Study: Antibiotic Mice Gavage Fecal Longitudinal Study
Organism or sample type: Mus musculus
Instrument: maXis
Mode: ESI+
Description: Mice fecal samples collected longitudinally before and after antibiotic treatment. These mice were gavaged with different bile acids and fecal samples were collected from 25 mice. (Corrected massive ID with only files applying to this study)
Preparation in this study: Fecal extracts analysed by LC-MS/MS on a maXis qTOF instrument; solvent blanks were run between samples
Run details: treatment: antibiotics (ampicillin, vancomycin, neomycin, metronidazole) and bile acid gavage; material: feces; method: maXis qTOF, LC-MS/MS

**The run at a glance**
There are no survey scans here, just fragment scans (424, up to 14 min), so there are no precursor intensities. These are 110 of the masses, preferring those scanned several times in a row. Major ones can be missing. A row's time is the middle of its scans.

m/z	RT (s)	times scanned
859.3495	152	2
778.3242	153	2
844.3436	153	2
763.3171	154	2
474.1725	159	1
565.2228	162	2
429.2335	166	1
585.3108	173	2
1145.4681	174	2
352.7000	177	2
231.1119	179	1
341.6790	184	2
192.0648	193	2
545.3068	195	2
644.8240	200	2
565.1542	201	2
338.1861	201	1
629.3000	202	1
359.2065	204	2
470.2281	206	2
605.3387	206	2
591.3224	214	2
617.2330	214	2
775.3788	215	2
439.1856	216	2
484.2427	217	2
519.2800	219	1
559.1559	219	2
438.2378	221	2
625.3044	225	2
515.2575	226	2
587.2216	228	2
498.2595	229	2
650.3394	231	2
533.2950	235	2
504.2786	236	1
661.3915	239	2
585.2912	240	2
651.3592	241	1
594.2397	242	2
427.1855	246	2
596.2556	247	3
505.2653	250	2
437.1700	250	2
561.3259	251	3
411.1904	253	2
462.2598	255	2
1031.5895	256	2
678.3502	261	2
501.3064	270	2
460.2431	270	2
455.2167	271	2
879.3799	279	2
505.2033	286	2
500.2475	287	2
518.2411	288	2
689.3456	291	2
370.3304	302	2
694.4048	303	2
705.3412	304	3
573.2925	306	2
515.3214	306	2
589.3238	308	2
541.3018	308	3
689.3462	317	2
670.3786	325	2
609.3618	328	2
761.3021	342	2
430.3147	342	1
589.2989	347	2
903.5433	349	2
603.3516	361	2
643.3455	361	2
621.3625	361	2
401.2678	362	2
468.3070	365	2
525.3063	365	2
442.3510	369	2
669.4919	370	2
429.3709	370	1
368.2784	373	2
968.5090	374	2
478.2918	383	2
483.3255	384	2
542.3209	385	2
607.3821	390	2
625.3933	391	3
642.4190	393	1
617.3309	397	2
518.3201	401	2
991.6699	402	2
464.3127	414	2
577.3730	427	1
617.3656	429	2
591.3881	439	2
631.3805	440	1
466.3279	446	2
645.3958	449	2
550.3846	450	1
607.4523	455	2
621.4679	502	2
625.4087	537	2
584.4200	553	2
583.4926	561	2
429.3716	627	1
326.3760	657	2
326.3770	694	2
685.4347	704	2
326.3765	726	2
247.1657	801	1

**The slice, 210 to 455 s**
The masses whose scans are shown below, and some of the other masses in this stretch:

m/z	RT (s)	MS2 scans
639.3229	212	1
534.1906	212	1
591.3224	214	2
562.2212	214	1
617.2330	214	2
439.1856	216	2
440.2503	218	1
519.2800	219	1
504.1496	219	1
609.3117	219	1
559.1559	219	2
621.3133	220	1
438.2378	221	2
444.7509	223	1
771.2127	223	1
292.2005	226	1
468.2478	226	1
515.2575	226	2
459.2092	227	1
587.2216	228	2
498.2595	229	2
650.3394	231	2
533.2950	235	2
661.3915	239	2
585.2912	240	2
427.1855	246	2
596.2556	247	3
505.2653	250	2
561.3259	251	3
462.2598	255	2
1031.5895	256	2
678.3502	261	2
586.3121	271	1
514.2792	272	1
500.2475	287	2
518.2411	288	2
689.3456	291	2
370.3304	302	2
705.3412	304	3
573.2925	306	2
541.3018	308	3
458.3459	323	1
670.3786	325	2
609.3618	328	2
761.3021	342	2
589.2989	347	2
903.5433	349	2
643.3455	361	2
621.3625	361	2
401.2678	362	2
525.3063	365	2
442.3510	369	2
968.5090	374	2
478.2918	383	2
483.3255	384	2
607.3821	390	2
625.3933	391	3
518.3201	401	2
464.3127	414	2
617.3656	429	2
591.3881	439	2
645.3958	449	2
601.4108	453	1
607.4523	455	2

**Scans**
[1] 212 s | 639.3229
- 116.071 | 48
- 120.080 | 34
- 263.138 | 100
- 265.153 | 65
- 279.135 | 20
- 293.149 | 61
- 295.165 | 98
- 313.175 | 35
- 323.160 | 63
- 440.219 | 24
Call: Ion C30H47N4O11+, likely [M+H]+ of C30H46N4O11; structure open.
Possible structures for C30H46N4O11 [M+H]+ (probability):
11% CC(C)CC(NC(=O)C(NCC(=O)C(O)C(O)C(O)CO)C(C)O)C(=O)NC(Cc1ccccc1)C(=O)N1CCCC1C(=O)O (in silico)
6% CCC(C)C(NC(=O)C(NCC(=O)C(O)C(O)C(O)CO)C(C)O)C(=O)NC(Cc1ccccc1)C(=O)N1CCCC1C(=O)O (in silico)
83% other
Peak formulas, by exact mass:
116.071: C5H10NO2+
120.080: C8H10N+
263.138: C14H19N2O3+
265.153: C14H21N2O3+
279.135: C14H19N2O4+
293.149: C15H21N2O4+
295.165: C15H23N2O4+
313.175: C15H25N2O5+
323.160: C16H23N2O5+
440.219: C26H32O6+•

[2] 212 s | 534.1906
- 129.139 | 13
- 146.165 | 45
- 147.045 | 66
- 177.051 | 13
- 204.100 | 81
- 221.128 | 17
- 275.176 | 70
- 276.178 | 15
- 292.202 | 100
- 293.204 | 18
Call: Ion C25H32N3O8S+, likely [M+H]+ of C25H31N3O8S; structure open.
Possible structures for C25H31N3O8S [M+H]+ (probability):
12% O=C(C=Cc1ccc(O)cc1)NCCCCNCCCNC(=O)C=Cc1ccc(O)c(OS(=O)(=O)O)c1 (in silico)
5% O=C(C=Cc1ccc(O)cc1)NCCCCNCCCNC(=O)C=Cc1ccc(OS(=O)(=O)O)c(O)c1 (in silico)
83% other
Peak formulas, by exact mass:
129.139: C7H17N2+
146.165: C7H20N3+
147.045: C9H7O2+
177.051: C5H9N2O5+
221.128: C12H17N2O2+
292.202: C16H26N3O2+

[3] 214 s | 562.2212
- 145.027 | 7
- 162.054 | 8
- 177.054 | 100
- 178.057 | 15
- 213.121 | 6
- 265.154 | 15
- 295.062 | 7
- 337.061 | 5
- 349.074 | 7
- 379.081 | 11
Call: Ion C27H36N3O8S+, likely [M+H]+ of C27H35N3O8S; structure open. Class: Cinnamic acids and derivatives.
Possible structures for C27H35N3O8S [M+H]+ (probability):
17% COc1cc(C=CC(=O)NCCCCNC(=O)CC(SCC(N)C(=O)O)c2ccc(O)c(OC)c2)ccc1O (in silico)
83% other
Peak formulas, by exact mass:
162.054: C9H8NO2+
177.054: C10H9O3+
265.154: C14H21N2O3+
295.062: C14H15O5S+
349.074: C17H17O6S+

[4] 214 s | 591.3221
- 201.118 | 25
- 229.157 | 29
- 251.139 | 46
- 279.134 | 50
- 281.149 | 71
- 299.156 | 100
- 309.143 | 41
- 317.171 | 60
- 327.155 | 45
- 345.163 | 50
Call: Ion C26H47N4O11+, likely [M+H]+ of C26H46N4O11; structure open.
Peak formulas, by exact mass:
229.157: C16H21O+
251.139: C13H19N2O3+
279.134: C14H19N2O4+
281.149: C14H21N2O4+
309.143: C15H21N2O5+
317.171: C14H25N2O6+
327.155: C15H23N2O6+
345.163: C15H25N2O7+

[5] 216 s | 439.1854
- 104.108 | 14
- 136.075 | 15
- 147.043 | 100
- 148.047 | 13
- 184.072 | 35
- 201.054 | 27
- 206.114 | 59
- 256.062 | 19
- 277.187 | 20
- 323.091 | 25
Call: Low-mass fragments fit 104.108 C5H14NO+.

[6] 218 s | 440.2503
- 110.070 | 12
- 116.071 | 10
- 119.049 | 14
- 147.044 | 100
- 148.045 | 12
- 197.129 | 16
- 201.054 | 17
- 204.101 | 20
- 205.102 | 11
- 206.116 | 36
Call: Low-mass fragments fit 110.070 C5H8N3+.

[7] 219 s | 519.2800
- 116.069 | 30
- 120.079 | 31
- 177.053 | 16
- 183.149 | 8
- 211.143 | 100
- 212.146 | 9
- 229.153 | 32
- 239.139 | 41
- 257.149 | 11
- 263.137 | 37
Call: Ion C26H39N4O7+, likely [M+H]+ of C26H38N4O7; structure open.
Peak formulas, by exact mass:
120.079: C8H10N+
183.149: C10H19N2O+
211.143: C11H19N2O2+
229.153: C11H21N2O3+
239.139: C12H19N2O3+
257.149: C12H21N2O4+
263.137: C14H19N2O3+

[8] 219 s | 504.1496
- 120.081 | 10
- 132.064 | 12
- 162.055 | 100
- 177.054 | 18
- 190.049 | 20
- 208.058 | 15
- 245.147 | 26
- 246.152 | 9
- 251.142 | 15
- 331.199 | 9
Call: Ion formula probably C24H26NO11+. This scan alone may not settle the call.
Peak formulas, by exact mass:
120.081: C8H10N+
162.055: C9H8NO2+
177.054: C10H9O3+
190.049: C10H8NO3+
251.142: C18H19O+

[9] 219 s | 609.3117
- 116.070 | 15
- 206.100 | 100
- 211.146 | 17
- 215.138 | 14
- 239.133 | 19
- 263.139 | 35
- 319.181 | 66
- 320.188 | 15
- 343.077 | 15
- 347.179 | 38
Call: Ion C29H45N4O10+, likely [M+H]+ of C29H44N4O10; structure open. This scan alone may not settle the call.
Peak formulas, by exact mass:
116.070: C5H10NO2+
211.146: C16H19+
215.138: C10H19N2O3+
239.133: C7H19N4O5+
263.139: C14H19N2O3+
319.181: C21H23N2O+
320.188: C21H24N2O+•
343.077: C13H15N2O9+
347.179: C15H27N2O7+

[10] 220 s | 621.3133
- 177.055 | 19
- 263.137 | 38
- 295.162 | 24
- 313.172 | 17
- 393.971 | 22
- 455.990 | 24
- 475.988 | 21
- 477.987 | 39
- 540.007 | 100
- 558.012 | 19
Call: No annotation.

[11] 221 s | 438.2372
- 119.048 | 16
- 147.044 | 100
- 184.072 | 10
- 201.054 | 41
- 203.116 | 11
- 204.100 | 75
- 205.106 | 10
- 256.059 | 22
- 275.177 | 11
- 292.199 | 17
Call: Tentatively Dicoumaroyl Spermidine, O=C(C=Cc1ccc(O)cc1)NCCCCNCCCNC(=O)C=Cc1ccc(O)cc1 or a related isomer (C25H31N3O4, [M+H]+).
Possible structures for C25H31N3O4 [M+H]+ (probability):
26% Dicoumaroyl Spermidine, O=C(C=Cc1ccc(O)cc1)NCCCCNCCCNC(=O)C=Cc1ccc(O)cc1
11% O=C1CC(c2ccc(O)cc2)NCCCN(C(=O)C=Cc2ccc(O)cc2)CCCCN1
3% O=C1CC(c2ccc(O)cc2)NCCCCN(C(=O)C=Cc2ccc(O)cc2)CCCN1 (in silico)
60% other
Peak formulas, by exact mass:
119.048: C8H7O+
147.044: C9H7O2+
201.054: C12H9O3+
204.100: C12H14NO2+
256.059: C14H10NO4+
275.177: C21H23+
292.199: C16H26N3O2+

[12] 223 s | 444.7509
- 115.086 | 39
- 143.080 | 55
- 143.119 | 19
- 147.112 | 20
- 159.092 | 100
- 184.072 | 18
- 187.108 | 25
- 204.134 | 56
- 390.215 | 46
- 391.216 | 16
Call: Low-mass fragments fit 147.112 C6H15N2O2+, 115.086 C5H11N2O+.

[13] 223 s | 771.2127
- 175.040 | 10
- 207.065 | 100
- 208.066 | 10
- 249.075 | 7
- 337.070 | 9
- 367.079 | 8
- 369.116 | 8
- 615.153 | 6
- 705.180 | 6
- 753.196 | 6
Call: Composition C37H39O18+; not identified further. This scan alone may not settle the call.
Peak formulas, by exact mass:
207.065: C11H11O4+
249.075: C13H13O5+
337.070: C19H13O6+
367.079: C20H15O7+
369.116: C17H21O9+
615.153: C26H31O17+
705.180: C36H33O15+
753.196: C37H37O17+

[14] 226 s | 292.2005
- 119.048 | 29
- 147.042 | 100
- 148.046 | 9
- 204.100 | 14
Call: Ranked ion formulas (unconfirmed): C16H26N3O2+, score 0.08.

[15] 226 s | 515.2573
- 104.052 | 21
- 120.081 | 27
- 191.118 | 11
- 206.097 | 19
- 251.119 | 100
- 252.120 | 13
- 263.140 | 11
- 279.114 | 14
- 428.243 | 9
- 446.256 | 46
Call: Low-mass fragments fit 120.081 C8H10N+. Ranked ion formulas (unconfirmed): C28H39N2O5S+, score 0.15.

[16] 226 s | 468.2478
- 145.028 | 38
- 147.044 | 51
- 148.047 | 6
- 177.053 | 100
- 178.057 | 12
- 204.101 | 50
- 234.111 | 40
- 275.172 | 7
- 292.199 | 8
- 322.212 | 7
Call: Tentatively COc1cc(C=CC(=O)NCCCCN(CCCN)C(=O)C=Cc2ccc(O)cc2)ccc1O or a related isomer (C26H33N3O5, [M+H]+). Class: Cinnamic acids and derivatives.
Possible structures for C26H33N3O5 [M+H]+ (probability):
12% COc1cc(C=CC(=O)NCCCCN(CCCN)C(=O)C=Cc2ccc(O)cc2)ccc1O
11% COc1cc(C=CC(=O)NCCCCNCCCNC(=O)C=Cc2ccc(O)cc2)ccc1O
10% COc1cc(C=CC(=O)N(CCCCN)CCCNC(=O)C=Cc2ccc(O)cc2)ccc1O
5% COc1cc(C=CC(=O)NCCCNCCCCNC(=O)C=Cc2ccc(O)cc2)ccc1O
62% other
Peak formulas, by exact mass:
145.028: C9H5O2+
147.044: C9H7O2+
177.053: C10H9O3+
204.101: C12H14NO2+
234.111: C13H16NO3+
322.212: C17H28N3O3+

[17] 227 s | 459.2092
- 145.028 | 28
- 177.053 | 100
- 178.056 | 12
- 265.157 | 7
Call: Ion formula probably C24H31N2O7+.
Peak formulas, by exact mass:
145.028: C9H5O2+
177.053: C10H9O3+
265.157: C19H21O+

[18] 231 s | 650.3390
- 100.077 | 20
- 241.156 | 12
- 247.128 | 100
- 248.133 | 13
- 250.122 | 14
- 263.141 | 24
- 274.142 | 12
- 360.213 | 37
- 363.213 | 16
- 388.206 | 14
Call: Ion C31H48N5O10+, likely [M+H]+ of C31H47N5O10; structure open. Class: Carboxylic acids and derivatives.
Peak formulas, by exact mass:
241.156: C15H19N3+•
247.128: C10H19N2O5+
250.122: C17H16NO+
263.141: C17H17N3+•
360.213: C16H30N3O6+
363.213: C16H31N2O7+
388.206: C17H30N3O7+

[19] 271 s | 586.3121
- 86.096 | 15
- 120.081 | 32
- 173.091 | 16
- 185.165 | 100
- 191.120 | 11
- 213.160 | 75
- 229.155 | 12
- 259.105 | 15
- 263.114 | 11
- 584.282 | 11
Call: Low-mass fragments fit 173.091 C7H13N2O3+, 120.081 C8H10N+, 86.096 C5H12N+.

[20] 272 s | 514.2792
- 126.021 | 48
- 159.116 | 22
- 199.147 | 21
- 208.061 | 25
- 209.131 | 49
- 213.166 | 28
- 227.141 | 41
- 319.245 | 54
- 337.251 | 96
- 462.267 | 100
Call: Composition C26H44NO7S+; not identified further. Class: Steroids and steroid derivatives.
Peak formulas, by exact mass:
126.021: C2H8NO3S+
159.116: C12H15+
199.147: C15H19+
208.061: C10H10NO4+
209.131: C16H17+
213.166: C13H25S+
227.141: C16H19O+
337.251: C24H33O+

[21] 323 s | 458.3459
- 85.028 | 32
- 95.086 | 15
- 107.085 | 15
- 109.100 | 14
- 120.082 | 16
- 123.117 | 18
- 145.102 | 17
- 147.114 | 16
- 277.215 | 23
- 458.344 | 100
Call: Low-mass fragments fit 145.102 C11H13+, 123.117 C9H15+, 107.085 C8H11+, 95.086 C7H11+, 85.028 C4H5O2+.

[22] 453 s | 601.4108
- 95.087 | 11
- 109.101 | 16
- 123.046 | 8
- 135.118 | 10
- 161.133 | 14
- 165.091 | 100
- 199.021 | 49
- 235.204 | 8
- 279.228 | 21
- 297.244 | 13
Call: Ion formula probably C36H57O7+.
Peak formulas, by exact mass:
109.101: C8H13+
161.133: C12H17+
165.091: C10H13O2+
235.204: C16H27O+

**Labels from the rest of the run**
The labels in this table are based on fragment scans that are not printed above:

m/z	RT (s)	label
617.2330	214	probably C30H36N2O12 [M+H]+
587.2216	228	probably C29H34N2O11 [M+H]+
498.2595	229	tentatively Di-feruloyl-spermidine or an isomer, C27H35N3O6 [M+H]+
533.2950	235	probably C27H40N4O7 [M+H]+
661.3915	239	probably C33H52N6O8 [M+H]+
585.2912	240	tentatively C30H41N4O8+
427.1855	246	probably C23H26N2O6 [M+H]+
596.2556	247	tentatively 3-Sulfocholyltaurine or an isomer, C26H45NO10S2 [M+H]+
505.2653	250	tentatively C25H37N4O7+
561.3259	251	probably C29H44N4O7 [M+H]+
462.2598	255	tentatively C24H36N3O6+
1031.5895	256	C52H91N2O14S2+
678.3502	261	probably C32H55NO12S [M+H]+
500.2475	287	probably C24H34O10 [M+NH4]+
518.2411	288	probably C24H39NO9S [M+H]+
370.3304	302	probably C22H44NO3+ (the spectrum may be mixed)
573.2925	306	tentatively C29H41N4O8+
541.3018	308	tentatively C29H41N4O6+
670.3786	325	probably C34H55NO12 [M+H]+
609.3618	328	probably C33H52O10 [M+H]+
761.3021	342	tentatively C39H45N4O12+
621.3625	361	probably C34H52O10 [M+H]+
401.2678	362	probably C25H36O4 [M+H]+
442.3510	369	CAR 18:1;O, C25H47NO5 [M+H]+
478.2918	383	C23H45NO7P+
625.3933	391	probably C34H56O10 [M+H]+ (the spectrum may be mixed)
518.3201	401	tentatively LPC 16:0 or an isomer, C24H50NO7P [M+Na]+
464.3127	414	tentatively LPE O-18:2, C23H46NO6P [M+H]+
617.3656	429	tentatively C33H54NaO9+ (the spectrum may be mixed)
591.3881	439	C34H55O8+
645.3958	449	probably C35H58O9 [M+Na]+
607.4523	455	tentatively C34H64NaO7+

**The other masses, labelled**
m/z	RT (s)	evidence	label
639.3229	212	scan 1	probably C30H46N4O11 [M+H]+
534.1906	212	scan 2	probably C25H31N3O8S [M+H]+
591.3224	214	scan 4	probably C26H46N4O11 [M+H]+
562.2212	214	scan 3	probably C27H35N3O8S [M+H]+
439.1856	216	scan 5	no label
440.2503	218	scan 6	no label
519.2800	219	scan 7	probably C26H38N4O7 [M+H]+
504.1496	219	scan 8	tentatively C24H26NO11+
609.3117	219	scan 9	probably C29H44N4O10 [M+H]+
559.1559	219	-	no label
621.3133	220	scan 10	no label
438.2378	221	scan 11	tentatively Dicoumaroyl Spermidine or an isomer, C25H31N3O4 [M+H]+
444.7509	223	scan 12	no label
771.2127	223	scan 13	probably C37H39O18+
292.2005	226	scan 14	no label
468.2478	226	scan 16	tentatively COc1cc(C=CC(=O)NCCCCN(CCCN)C(=O)C=Cc2ccc(O)cc2)ccc1O or an isomer, C26H33N3O5 [M+H]+
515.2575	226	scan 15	no label
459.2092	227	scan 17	tentatively C24H31N2O7+
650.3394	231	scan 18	probably C31H47N5O10 [M+H]+
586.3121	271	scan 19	no label
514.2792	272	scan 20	C26H44NO7S+
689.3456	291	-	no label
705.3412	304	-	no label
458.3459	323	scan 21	no label
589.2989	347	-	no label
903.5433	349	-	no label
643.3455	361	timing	probably [M+Na]+ of the molecule that gives 621.3625 (C34H52O10)
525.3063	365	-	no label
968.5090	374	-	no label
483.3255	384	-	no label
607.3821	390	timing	probably [M+H-H2O]+ of the molecule that gives 625.3933 (C34H56O10)
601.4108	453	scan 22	tentatively C36H57O7+

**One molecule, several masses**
- At 361 s, 2 masses probably come from one molecule, C34H52O10: 621.3625 [M+H]+ and 643.3455 [M+Na]+.
- At 391 s, 2 masses probably come from one molecule, C34H56O10: 625.3933 [M+H]+ and 607.3821 [M+H-H2O]+.